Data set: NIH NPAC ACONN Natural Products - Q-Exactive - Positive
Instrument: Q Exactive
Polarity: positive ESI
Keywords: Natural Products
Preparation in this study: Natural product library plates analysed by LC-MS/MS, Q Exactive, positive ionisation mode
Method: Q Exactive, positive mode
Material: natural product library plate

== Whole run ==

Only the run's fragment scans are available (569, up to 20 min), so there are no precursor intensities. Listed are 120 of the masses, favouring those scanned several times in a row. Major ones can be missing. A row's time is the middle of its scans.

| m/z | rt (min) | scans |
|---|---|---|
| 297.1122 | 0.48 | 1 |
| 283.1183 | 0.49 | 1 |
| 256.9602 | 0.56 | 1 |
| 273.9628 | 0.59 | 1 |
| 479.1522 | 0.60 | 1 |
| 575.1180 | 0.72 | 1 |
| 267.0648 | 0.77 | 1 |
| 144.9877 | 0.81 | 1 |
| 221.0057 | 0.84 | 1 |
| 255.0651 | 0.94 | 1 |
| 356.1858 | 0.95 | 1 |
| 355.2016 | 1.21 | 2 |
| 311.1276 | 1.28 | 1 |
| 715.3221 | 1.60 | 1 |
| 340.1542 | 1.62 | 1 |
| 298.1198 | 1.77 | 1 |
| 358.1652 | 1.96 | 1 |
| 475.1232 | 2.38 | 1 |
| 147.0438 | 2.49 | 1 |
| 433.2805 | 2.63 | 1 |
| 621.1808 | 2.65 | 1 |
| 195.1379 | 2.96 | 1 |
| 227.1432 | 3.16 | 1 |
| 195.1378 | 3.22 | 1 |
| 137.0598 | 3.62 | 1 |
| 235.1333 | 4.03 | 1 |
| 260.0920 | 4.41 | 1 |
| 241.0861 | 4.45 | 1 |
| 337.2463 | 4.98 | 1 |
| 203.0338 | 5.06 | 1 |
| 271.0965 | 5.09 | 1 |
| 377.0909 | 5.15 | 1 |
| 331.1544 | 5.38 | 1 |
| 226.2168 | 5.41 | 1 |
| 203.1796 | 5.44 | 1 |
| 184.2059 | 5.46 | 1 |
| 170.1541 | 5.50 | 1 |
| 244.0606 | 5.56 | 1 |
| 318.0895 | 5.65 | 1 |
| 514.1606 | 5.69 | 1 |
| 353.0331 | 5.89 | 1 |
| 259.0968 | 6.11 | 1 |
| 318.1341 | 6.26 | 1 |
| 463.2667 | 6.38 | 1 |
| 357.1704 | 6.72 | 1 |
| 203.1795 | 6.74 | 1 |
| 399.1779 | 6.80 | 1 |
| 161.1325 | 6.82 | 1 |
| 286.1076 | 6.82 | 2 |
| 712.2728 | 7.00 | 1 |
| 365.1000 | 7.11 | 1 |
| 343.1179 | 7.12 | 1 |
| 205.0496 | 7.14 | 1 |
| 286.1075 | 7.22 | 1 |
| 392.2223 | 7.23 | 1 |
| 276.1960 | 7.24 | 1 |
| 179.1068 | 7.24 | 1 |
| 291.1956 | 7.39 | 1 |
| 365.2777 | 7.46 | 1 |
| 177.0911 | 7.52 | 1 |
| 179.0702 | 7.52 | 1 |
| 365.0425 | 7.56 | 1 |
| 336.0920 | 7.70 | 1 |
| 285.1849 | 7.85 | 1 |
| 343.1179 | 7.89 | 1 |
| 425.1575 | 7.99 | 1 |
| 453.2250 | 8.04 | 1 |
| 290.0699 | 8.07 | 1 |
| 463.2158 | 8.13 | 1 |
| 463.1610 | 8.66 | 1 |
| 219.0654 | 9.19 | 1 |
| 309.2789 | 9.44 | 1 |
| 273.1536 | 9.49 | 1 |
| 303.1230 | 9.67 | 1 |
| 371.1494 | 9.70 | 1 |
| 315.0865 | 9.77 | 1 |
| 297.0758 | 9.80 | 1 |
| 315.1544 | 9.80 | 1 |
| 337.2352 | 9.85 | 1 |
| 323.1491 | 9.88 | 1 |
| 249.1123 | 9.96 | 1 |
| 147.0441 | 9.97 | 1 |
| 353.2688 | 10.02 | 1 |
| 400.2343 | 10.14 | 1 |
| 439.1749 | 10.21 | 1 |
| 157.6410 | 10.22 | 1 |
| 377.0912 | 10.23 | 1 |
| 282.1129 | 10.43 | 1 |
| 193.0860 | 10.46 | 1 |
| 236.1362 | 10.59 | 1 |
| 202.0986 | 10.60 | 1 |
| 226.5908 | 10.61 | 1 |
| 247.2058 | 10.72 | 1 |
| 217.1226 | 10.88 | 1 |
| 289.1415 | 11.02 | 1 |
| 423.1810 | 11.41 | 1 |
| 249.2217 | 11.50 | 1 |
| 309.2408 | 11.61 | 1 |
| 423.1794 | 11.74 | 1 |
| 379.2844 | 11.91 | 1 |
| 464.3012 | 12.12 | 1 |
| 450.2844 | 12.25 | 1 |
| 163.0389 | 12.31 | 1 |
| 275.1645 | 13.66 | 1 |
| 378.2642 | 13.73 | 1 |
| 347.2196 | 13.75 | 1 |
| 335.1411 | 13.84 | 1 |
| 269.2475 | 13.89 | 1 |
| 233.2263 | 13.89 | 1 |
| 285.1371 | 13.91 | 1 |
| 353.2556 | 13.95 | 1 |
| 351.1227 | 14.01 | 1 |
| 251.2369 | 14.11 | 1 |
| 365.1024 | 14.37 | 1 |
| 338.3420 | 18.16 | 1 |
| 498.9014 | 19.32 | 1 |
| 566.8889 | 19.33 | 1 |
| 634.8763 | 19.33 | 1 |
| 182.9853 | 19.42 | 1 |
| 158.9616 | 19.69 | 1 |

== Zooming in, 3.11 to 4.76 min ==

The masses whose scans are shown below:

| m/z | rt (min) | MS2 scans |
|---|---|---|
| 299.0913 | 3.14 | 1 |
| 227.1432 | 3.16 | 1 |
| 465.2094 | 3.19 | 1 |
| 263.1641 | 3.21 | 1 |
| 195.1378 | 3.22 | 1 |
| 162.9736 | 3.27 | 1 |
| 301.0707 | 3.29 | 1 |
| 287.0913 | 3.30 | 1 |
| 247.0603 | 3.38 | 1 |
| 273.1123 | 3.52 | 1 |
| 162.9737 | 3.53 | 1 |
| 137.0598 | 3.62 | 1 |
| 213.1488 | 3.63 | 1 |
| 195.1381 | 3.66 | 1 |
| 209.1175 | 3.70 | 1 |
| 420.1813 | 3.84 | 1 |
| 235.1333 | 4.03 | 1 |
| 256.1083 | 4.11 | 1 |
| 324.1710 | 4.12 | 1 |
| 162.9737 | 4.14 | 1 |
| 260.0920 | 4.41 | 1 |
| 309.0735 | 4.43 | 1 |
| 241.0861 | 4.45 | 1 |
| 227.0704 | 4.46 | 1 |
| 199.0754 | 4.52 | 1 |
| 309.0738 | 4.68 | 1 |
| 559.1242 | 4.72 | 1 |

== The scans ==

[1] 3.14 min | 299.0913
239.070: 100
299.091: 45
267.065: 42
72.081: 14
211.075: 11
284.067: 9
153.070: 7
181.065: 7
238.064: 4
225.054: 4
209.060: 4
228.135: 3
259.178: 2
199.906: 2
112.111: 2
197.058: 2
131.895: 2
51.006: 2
Likely formula C17H14O5 ([M+H]+, ion C17H15O5+).
Fragment ions: m/z 153.070 C12H9+ | m/z 181.065 C13H9O+ | m/z 211.075 C14H11O2+ loss of C3H4O3 | m/z 239.070 C15H11O3+ loss of C2H4O2 | m/z 267.065 C16H11O4+ loss of CH4O | m/z 299.091 precursor

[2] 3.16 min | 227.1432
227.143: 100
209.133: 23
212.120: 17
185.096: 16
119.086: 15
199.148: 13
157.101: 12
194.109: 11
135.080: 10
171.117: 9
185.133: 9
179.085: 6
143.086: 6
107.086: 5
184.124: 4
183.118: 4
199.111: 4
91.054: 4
The ion is C16H19O+.
Fragment ions: m/z 91.054 C7H7+ | m/z 107.086 C8H11+ | m/z 119.086 C9H11+ | m/z 135.080 C9H11O+ loss of C7H8 | m/z 143.086 C11H11+ loss of C5H8O | m/z 157.101 C12H13+ loss of C4H6O | m/z 171.117 C13H15+ loss of C3H4O | m/z 179.085 C14H11+ | m/z 184.124 C14H16+• | m/z 185.096 C13H13O+ loss of C3H6 | m/z 185.133 C14H17+ loss of C2H2O | m/z 194.109 C15H14+• | m/z 199.111 C14H15O+ loss of C2H4 | m/z 199.148 C15H19+ loss of CO | m/z 209.133 C16H17+ loss of H2O | m/z 212.120 C15H16O+• | m/z 227.143 precursor

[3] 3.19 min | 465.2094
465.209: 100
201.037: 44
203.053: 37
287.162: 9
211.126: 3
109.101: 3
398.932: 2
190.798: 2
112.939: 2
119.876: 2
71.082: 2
Best ion formula, uncertain: C22H34NaO9+.
Fragment ions: m/z 109.101 C8H13+ | m/z 201.037 C6H10NaO6+ | m/z 203.053 C6H12NaO6+ | m/z 287.162 C16H24NaO3+ | m/z 465.209 precursor
Ranked candidates for C22H34O9 [M+Na]+: CC1CCCC=CC2CC(OC3OC(CO)C(O)C(O)C3O)CC2C(O)C=CC(=O)O1 22% | CC(=O)C=C(C)C=CC1(O)C2(C)COC1(C)CC(OC1OC(CO)C(O)C(O)C1O)C2 12% | none of these 66%

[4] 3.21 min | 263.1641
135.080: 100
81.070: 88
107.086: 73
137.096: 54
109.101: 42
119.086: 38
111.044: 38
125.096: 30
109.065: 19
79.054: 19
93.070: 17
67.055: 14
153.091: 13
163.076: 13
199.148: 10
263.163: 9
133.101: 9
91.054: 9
The ion is C16H23O3+.
Fragment ions: m/z 67.055 C5H7+ | m/z 79.054 C6H7+ | m/z 81.070 C6H9+ | m/z 91.054 C7H7+ | m/z 93.070 C7H9+ | m/z 107.086 C8H11+ | m/z 109.065 C7H9O+ | m/z 109.101 C8H13+ | m/z 111.044 C6H7O2+ | m/z 119.086 C9H11+ | m/z 125.096 C8H13O+ | m/z 133.101 C10H13+ | m/z 135.080 C9H11O+ | m/z 137.096 C9H13O+ | m/z 153.091 C9H13O2+ | m/z 163.076 C10H11O2+ | m/z 199.148 C15H19+ loss of CH2O2 + H2O | m/z 263.163 precursor

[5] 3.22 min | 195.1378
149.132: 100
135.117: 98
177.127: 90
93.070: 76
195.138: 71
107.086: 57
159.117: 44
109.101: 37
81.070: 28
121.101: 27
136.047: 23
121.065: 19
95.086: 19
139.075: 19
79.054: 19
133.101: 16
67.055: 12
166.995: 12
Likely formula C12H18O2 ([M+H]+, ion C12H19O2+). Class: Lactones.
Fragment ions: m/z 67.055 C5H7+ | m/z 79.054 C6H7+ | m/z 81.070 C6H9+ | m/z 93.070 C7H9+ | m/z 95.086 C7H11+ | m/z 107.086 C8H11+ loss of C4H8O2 | m/z 109.101 C8H13+ loss of C4H6O2 | m/z 121.065 C8H9O+ loss of C4H10O | m/z 121.101 C9H13+ loss of C3H6O2 | m/z 133.101 C10H13+ loss of C2H6O2 | m/z 135.117 C10H15+ loss of C2H4O2 | m/z 139.075 C8H11O2+ loss of C4H8 | m/z 149.132 C11H17+ loss of CH2O2 | m/z 159.117 C12H15+ loss of 2 H2O | m/z 177.127 C12H17O+ loss of H2O | m/z 195.138 precursor

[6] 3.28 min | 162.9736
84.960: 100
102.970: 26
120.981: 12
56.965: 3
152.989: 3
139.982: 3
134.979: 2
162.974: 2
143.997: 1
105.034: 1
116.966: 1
Reads as inorganic or metal-containing ion.

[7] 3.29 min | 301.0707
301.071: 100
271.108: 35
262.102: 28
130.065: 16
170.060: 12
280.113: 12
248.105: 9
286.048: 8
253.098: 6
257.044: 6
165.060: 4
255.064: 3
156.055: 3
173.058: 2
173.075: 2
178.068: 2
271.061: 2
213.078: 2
The ion is C16H13O6+. A better scan would help confirm this. Some main peaks are unassigned, so the spectrum may be mixed.

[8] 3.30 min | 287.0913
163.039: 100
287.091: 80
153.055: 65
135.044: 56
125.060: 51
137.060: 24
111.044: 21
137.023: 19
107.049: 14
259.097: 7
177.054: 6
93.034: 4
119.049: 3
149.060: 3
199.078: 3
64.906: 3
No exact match. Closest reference: Dihydrodaidzein, O=C1c2ccc(O)cc2OCC1c1ccc(O)cc1 ([M+H]+ 257.0808), shifted by +30.0106 (+CH2O). So [M+H]+ of C16H14O5. The formula is firmer than the structure.
Fragment ions: m/z 107.049 C7H7O+ | m/z 111.044 C6H7O2+ | m/z 119.049 C8H7O+ | m/z 125.060 C7H9O2+ | m/z 135.044 C8H7O2+ | m/z 137.023 C7H5O3+ | m/z 137.060 C8H9O2+ | m/z 149.060 C9H9O2+ | m/z 153.055 C8H9O3+ | m/z 163.039 C9H7O3+ | m/z 177.054 C10H9O3+ | m/z 259.097 C15H15O4+ loss of CO | m/z 287.091 precursor

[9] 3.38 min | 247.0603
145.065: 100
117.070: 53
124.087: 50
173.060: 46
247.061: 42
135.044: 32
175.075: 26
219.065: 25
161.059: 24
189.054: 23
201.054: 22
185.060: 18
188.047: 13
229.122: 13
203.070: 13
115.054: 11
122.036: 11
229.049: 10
Likely formula C13H10O5 ([M+H]+, ion C13H11O5+).
Fragment ions: m/z 115.054 C9H7+ | m/z 117.070 C9H9+ | m/z 122.036 C7H6O2+• | m/z 135.044 C8H7O2+ | m/z 145.065 C10H9O+ | m/z 161.059 C10H9O2+ loss of C3H2O3 | m/z 173.060 C11H9O2+ loss of C2H2O3 | m/z 175.075 C11H11O2+ loss of C2O3 | m/z 185.060 C12H9O2+ loss of CH2O3 | m/z 188.047 C11H8O3+• | m/z 189.054 C11H9O3+ loss of C2H2O2 | m/z 201.054 C12H9O3+ loss of CH2O2 | m/z 203.070 C12H11O3+ loss of CO2 | m/z 219.065 C12H11O4+ loss of CO | m/z 229.049 C13H9O4+ loss of H2O | m/z 247.061 precursor
Ranked candidates for C13H10O5 [M+H]+: O=C1OCC2C(=O)c3cc4c(cc3CC12)OCO4 21% | O=C1OCCC12Cc1cc3c(cc1C2=O)OCO3 4% | none of these 75%

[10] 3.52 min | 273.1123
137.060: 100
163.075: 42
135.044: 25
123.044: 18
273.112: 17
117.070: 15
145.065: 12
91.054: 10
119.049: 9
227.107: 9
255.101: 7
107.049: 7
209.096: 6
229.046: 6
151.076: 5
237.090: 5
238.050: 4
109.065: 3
The ion is C16H17O4+.
Fragment ions: m/z 91.054 C7H7+ | m/z 107.049 C7H7O+ | m/z 117.070 C9H9+ | m/z 119.049 C8H7O+ | m/z 123.044 C7H7O2+ | m/z 135.044 C8H7O2+ | m/z 137.060 C8H9O2+ | m/z 145.065 C10H9O+ | m/z 151.076 C9H11O2+ | m/z 163.075 C10H11O2+ | m/z 209.096 C15H13O+ loss of CH2O2 + H2O | m/z 227.107 C15H15O2+ loss of CH2O2 | m/z 255.101 C16H15O3+ loss of H2O | m/z 273.112 precursor

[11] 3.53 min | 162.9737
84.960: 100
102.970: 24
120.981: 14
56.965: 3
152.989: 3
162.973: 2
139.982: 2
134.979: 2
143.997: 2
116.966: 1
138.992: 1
Reads as inorganic or metal-containing ion.

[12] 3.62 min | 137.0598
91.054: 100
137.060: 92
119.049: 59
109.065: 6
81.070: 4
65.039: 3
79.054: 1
[M+H]+ of C8H8O2; best candidate, uncertain: Phenylacetic acid, O=C(O)Cc1ccccc1.
Fragment ions: m/z 91.054 C7H7+ loss of CH2O2 | m/z 109.065 C7H9O+ loss of CO | m/z 119.049 C8H7O+ loss of H2O | m/z 137.060 precursor
Ranked candidates for C8H8O2 [M+H]+: Phenylacetic acid, O=C(O)Cc1ccccc1 69% | 2'-Hydroxyacetophenone, CC(=O)c1ccccc1O 5% | 3,4-Dihydroxystyrene, C=Cc1ccc(O)c(O)c1 4% | none of these 22%

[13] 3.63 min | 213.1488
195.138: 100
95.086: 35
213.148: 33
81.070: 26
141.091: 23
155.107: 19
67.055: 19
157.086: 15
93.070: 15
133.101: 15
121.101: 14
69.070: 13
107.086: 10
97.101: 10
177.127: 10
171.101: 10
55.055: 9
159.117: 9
Likely formula C12H20O3 ([M+H]+, ion C12H21O3+).
Fragment ions: m/z 55.055 C4H7+ | m/z 67.055 C5H7+ | m/z 69.070 C5H9+ | m/z 81.070 C6H9+ | m/z 93.070 C7H9+ | m/z 95.086 C7H11+ | m/z 97.101 C7H13+ | m/z 107.086 C8H11+ | m/z 121.101 C9H13+ loss of C3H8O3 | m/z 133.101 C10H13+ | m/z 141.091 C8H13O2+ loss of C4H8O | m/z 155.107 C9H15O2+ loss of C3H6O | m/z 157.086 C8H13O3+ loss of C4H8 | m/z 159.117 C12H15+ loss of 3 H2O | m/z 171.101 C9H15O3+ loss of C3H6 | m/z 177.127 C12H17O+ loss of 2 H2O | m/z 195.138 C12H19O2+ loss of H2O | m/z 213.148 precursor

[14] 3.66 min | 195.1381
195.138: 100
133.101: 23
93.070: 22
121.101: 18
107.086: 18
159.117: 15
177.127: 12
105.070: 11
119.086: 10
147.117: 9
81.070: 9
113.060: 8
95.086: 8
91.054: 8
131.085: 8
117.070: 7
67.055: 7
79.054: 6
Appears at about the same time as scan 13, and together they fit one molecule, C12H20O3, as [M+H]+ there and [M+H-H2O]+ here. That would make the ion C12H19O2+.
Fragment ions: m/z 67.055 C5H7+ | m/z 79.054 C6H7+ | m/z 81.070 C6H9+ | m/z 91.054 C7H7+ | m/z 93.070 C7H9+ | m/z 95.086 C7H11+ | m/z 105.070 C8H9+ loss of C4H10O2 | m/z 107.086 C8H11+ loss of C4H8O2 | m/z 113.060 C6H9O2+ loss of C6H10 | m/z 117.070 C9H9+ | m/z 119.086 C9H11+ loss of C3H8O2 | m/z 121.101 C9H13+ loss of C3H6O2 | m/z 131.085 C10H11+ | m/z 133.101 C10H13+ loss of C2H6O2 | m/z 147.117 C11H15+ loss of CH4O2 | m/z 159.117 C12H15+ loss of 2 H2O | m/z 177.127 C12H17O+ loss of H2O | m/z 195.138 precursor

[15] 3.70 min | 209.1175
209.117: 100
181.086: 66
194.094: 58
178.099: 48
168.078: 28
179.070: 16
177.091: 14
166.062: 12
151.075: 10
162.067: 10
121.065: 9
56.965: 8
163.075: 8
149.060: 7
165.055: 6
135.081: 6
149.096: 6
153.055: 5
The ion is C12H17O3+.
Fragment ions: m/z 121.065 C8H9O+ loss of C4H8O2 | m/z 135.081 C9H11O+ loss of C3H6O2 | m/z 149.060 C9H9O2+ loss of C3H8O | m/z 149.096 C10H13O+ loss of C2H4O2 | m/z 151.075 C9H11O2+ loss of C3H6O | m/z 153.055 C8H9O3+ loss of C4H8 | m/z 162.067 C10H10O2+• | m/z 163.075 C10H11O2+ loss of C2H6O | m/z 165.055 C9H9O3+ loss of C3H8 | m/z 166.062 C9H10O3+• | m/z 168.078 C9H12O3+• | m/z 177.091 C11H13O2+ loss of CH4O | m/z 178.099 C11H14O2+• | m/z 179.070 C10H11O3+ loss of C2H6 | m/z 181.086 C10H13O3+ loss of C2H4 | m/z 194.094 C11H14O3+• | m/z 209.117 precursor
Ranked candidates: alpha-Asarone, CC=Cc1cc(OC)c(OC)cc1OC as [M+H]+ 6% | Isoelemicin, CC=Cc1cc(OC)c(OC)c(OC)c1 as [M+H]+ 6% | 1-(3,4,5-trimethoxyphenyl)propan-2-ol, COc1cc(CC(C)O)cc(OC)c1OC as [M+H-H2O]+ (in silico) 3% | none of these 85%

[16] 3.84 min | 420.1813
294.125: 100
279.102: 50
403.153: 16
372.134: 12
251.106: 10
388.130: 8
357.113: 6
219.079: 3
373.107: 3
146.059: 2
Tentative formulas, best first: C17H30N3O7S+, score 0.16.

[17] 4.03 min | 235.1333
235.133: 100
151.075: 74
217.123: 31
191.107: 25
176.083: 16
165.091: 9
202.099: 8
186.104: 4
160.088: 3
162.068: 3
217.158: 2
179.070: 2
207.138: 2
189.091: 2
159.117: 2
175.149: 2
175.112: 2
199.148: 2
The ion is C14H19O3+.
Fragment ions: m/z 151.075 C9H11O2+ loss of C5H8O | m/z 165.091 C10H13O2+ loss of C4H6O | m/z 176.083 C11H12O2+• | m/z 191.107 C12H15O2+ loss of C2H4O | m/z 202.099 C13H14O2+• | m/z 217.123 C14H17O2+ loss of H2O | m/z 235.133 precursor

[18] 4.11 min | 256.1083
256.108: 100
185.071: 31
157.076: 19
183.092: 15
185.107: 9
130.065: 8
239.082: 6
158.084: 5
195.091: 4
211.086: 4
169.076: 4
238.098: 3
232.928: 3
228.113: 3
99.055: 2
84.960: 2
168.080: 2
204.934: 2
The ion is C14H14N3O2+.
Fragment ions: m/z 99.055 C4H7N2O+ | m/z 130.065 C9H8N+ | m/z 157.076 C10H9N2+ loss of C4H5NO2 | m/z 158.084 C10H10N2+• | m/z 168.080 C12H10N+ loss of C2H4N2O2 | m/z 169.076 C11H9N2+ loss of C3H5NO2 | m/z 183.092 C12H11N2+ loss of C2H3NO2 | m/z 185.071 C11H9N2O+ loss of C3H5NO | m/z 185.107 C12H13N2+ loss of C2HNO2 | m/z 195.091 C13H11N2+ loss of CH3NO2 | m/z 211.086 C13H11N2O+ loss of CH3NO | m/z 228.113 C13H14N3O+ loss of CO | m/z 238.098 C14H12N3O+ loss of H2O | m/z 239.082 C14H11N2O2+ loss of NH3 | m/z 256.108 precursor

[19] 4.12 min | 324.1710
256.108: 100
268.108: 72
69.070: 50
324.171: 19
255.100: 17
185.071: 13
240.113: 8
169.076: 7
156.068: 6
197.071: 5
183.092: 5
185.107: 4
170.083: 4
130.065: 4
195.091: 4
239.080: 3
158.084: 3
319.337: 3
neoechinulin A, C19H21N3O2, [M+H]+, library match (level 2). SMILES N1C(=O)C(=Cc2c(C(C)(C)C=C)[nH]c3ccccc23)NC(=O)C1C The spectrum does not separate it from C=CC(C)(C)c1[nH]c2ccccc2c1Cc1[nH]c(=O)c(C)nc1O. (Carboxylic acids and derivatives).
Fragment ions: m/z 69.070 C5H9+ | m/z 130.065 C9H8N+ | m/z 169.076 C11H9N2+ | m/z 183.092 C12H11N2+ | m/z 185.071 C11H9N2O+ | m/z 185.107 C12H13N2+ | m/z 195.091 C13H11N2+ | m/z 197.071 C12H9N2O+ | m/z 240.113 C14H14N3O+ loss of C5H8O | m/z 255.100 C14H13N3O2+• | m/z 256.108 C14H14N3O2+ loss of C5H8 | m/z 268.108 C15H14N3O2+ loss of C4H8 | m/z 324.171 precursor

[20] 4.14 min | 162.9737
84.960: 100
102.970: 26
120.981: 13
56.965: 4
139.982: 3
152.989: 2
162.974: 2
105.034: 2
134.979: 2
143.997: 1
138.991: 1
Reads as inorganic or metal-containing ion.

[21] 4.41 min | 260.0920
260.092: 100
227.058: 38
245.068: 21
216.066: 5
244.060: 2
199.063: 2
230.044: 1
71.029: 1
C14H13NO4, seen as [M+H]+. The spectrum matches Skimmianine, COc1ccc2c(OC)c3ccoc3nc2c1OC (MSI level 2). Isomers are not excluded. (Organoheterocyclic compounds / Quinolines and derivatives).
Fragment ions: m/z 216.066 C12H10NO3+ loss of C2H4O | m/z 227.058 C13H9NO3+• | m/z 230.044 C12H8NO4+ loss of C2H6 | m/z 244.060 C13H10NO4+ loss of CH4 | m/z 245.068 C13H11NO4+• | m/z 260.092 precursor

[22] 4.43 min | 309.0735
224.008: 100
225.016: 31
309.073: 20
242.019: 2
Likely formula C16H14O5 ([M+Na]+, ion C16H14NaO5+). Class: Coumarins and derivatives.
Fragment ions: m/z 225.016 C11H6NaO4+ loss of C5H8O | m/z 309.073 precursor
Ranked candidates for C16H14O5 [M+Na]+: Heraclenin, CC1(C)OC1COc1c2occc2cc2ccc(=O)oc12 39% | HY-N3480, C=C(C)C(O)COc1c2occc2cc2ccc(=O)oc12 12% | none of these 49%

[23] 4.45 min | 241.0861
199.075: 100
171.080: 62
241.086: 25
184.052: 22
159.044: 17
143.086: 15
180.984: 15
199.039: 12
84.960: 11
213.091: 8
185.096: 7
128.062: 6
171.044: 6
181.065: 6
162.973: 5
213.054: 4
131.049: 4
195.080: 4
The ion is C15H13O3+.
Fragment ions: m/z 143.086 C11H11+ loss of C4H2O3 | m/z 159.044 C10H7O2+ loss of C5H6O | m/z 171.044 C11H7O2+ loss of C4H6O | m/z 171.080 C12H11O+ loss of C3H2O2 | m/z 181.065 C13H9O+ loss of C2H4O2 | m/z 184.052 C12H8O2+• | m/z 185.096 C13H13O+ loss of C2O2 | m/z 199.039 C12H7O3+ loss of C3H6 | m/z 199.075 C13H11O2+ loss of C2H2O | m/z 213.054 C13H9O3+ loss of C2H4 | m/z 213.091 C14H13O2+ loss of CO | m/z 241.086 precursor

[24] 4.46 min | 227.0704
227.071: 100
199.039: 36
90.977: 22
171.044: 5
Likely formula C14H10O3 ([M+H]+, ion C14H11O3+).
Fragment ions: m/z 171.044 C11H7O2+ loss of C3H4O | m/z 199.039 C12H7O3+ loss of C2H4 | m/z 227.071 precursor

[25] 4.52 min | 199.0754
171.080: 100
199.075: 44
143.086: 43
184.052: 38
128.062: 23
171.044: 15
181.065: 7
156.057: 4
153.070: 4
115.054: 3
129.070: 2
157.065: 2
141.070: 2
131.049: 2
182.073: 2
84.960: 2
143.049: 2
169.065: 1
The ion is C13H11O2+.
Fragment ions: m/z 128.062 C10H8+• | m/z 143.086 C11H11+ loss of C2O2 | m/z 171.044 C11H7O2+ loss of C2H4 | m/z 171.080 C12H11O+ loss of CO | m/z 181.065 C13H9O+ loss of H2O | m/z 184.052 C12H8O2+• | m/z 199.075 precursor

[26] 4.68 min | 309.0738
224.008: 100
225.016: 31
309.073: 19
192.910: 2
Likely formula C16H14O5 ([M+Na]+, ion C16H14NaO5+). Class: Coumarins and derivatives.
Fragment ions: m/z 225.016 C11H6NaO4+ loss of C5H8O | m/z 309.073 precursor
Ranked candidates for C16H14O5 [M+Na]+: Heraclenin, CC1(C)OC1COc1c2occc2cc2ccc(=O)oc12 46% | HY-N3480, C=C(C)C(O)COc1c2occc2cc2ccc(=O)oc12 7% | none of these 47%

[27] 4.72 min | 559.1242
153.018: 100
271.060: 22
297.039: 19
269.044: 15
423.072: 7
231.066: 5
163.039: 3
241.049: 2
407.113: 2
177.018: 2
Likely Garcinia biflavonoid 1, O=C1c2c(O)cc(O)c(C3C(=O)c4c(O)cc(O)cc4OC3c3ccc(O)cc3)c2OC(c2ccc(O)cc2)C1O or a close isomer (C30H22O11, [M+H]+). Class: Flavonoids.
Fragment ions: m/z 153.018 C7H5O4+ | m/z 231.066 C13H11O4+ | m/z 269.044 C15H9O5+ | m/z 271.060 C15H11O5+ | m/z 297.039 C16H9O6+ | m/z 423.072 C22H15O9+
Ranked candidates for C30H22O11 [M+H]+: Garcinia biflavonoid 1, O=C1c2c(O)cc(O)c(C3C(=O)c4c(O)cc(O)cc4OC3c3ccc(O)cc3)c2OC(c2ccc(O)cc2)C1O 13% | O=C1CC(c2ccc(O)c(O)c2)Oc2c1c(O)cc(O)c2C1C(=O)c2c(O)cc(O)cc2OC1c1ccc(O)cc1 13% | O=C1c2c(O)cc(O)cc2OC(c2ccc(O)cc2)C1c1c(O)cc2c(c1O)C(=O)C(O)(Cc1ccc(O)cc1)O2 4% | O=C(C(O)=Cc1ccc(O)cc1)c1c(O)cc(O)c(C2C(=O)c3c(O)cc(O)cc3OC2c2ccc(O)cc2)c1O 3% | none of these 67%

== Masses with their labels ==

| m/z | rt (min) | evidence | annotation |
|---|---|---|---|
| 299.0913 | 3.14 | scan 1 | probably C17H14O5 [M+H]+ |
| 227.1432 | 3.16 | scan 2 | C16H19O+ |
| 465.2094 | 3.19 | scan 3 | tentatively C22H34NaO9+ |
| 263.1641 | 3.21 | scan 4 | C16H23O3+ |
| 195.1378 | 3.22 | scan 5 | probably C12H18O2 [M+H]+ |
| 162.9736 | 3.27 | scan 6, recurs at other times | probably an inorganic or metal-containing ion (perhaps background, or a peak's tail) |
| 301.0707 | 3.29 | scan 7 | probably C16H13O6+ (the spectrum may be mixed) |
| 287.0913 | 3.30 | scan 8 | probably C16H14O5 [M+H]+ |
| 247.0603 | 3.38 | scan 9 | probably C13H10O5 [M+H]+ |
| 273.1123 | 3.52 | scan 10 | C16H17O4+ |
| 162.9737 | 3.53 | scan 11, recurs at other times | probably an inorganic or metal-containing ion (perhaps background, or a peak's tail) |
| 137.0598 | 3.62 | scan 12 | tentatively Phenylacetic acid, C8H8O2 [M+H]+ |
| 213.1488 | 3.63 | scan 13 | probably C12H20O3 [M+H]+ |
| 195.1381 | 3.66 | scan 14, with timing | probably [M+H-H2O]+ of the molecule that gives 213.1488 (C12H20O3) |
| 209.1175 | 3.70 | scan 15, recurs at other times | C12H17O3+ (perhaps background, or a peak's tail) |
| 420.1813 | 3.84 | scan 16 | unassigned |
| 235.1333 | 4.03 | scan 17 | C14H19O3+ |
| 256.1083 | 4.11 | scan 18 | C14H14N3O2+ |
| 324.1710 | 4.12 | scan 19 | putatively neoechinulin A or an isomer, C19H21N3O2 [M+H]+ |
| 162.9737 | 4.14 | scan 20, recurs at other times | probably an inorganic or metal-containing ion (perhaps background, or a peak's tail) |
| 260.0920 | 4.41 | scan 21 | putatively Skimmianine, C14H13NO4 [M+H]+ |
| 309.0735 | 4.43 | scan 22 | probably C16H14O5 [M+Na]+ |
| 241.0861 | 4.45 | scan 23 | C15H13O3+ |
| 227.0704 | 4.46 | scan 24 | probably C14H10O3 [M+H]+ |
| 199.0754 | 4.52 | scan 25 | C13H11O2+ |
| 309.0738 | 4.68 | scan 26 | probably C16H14O5 [M+Na]+ |
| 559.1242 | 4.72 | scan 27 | likely Garcinia biflavonoid 1 or an isomer, C30H22O11 [M+H]+ |

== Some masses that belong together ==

- At 3.63 min, 2 masses probably come from one molecule, C12H20O3: 213.1488 [M+H]+ and 195.1381 [M+H-H2O]+.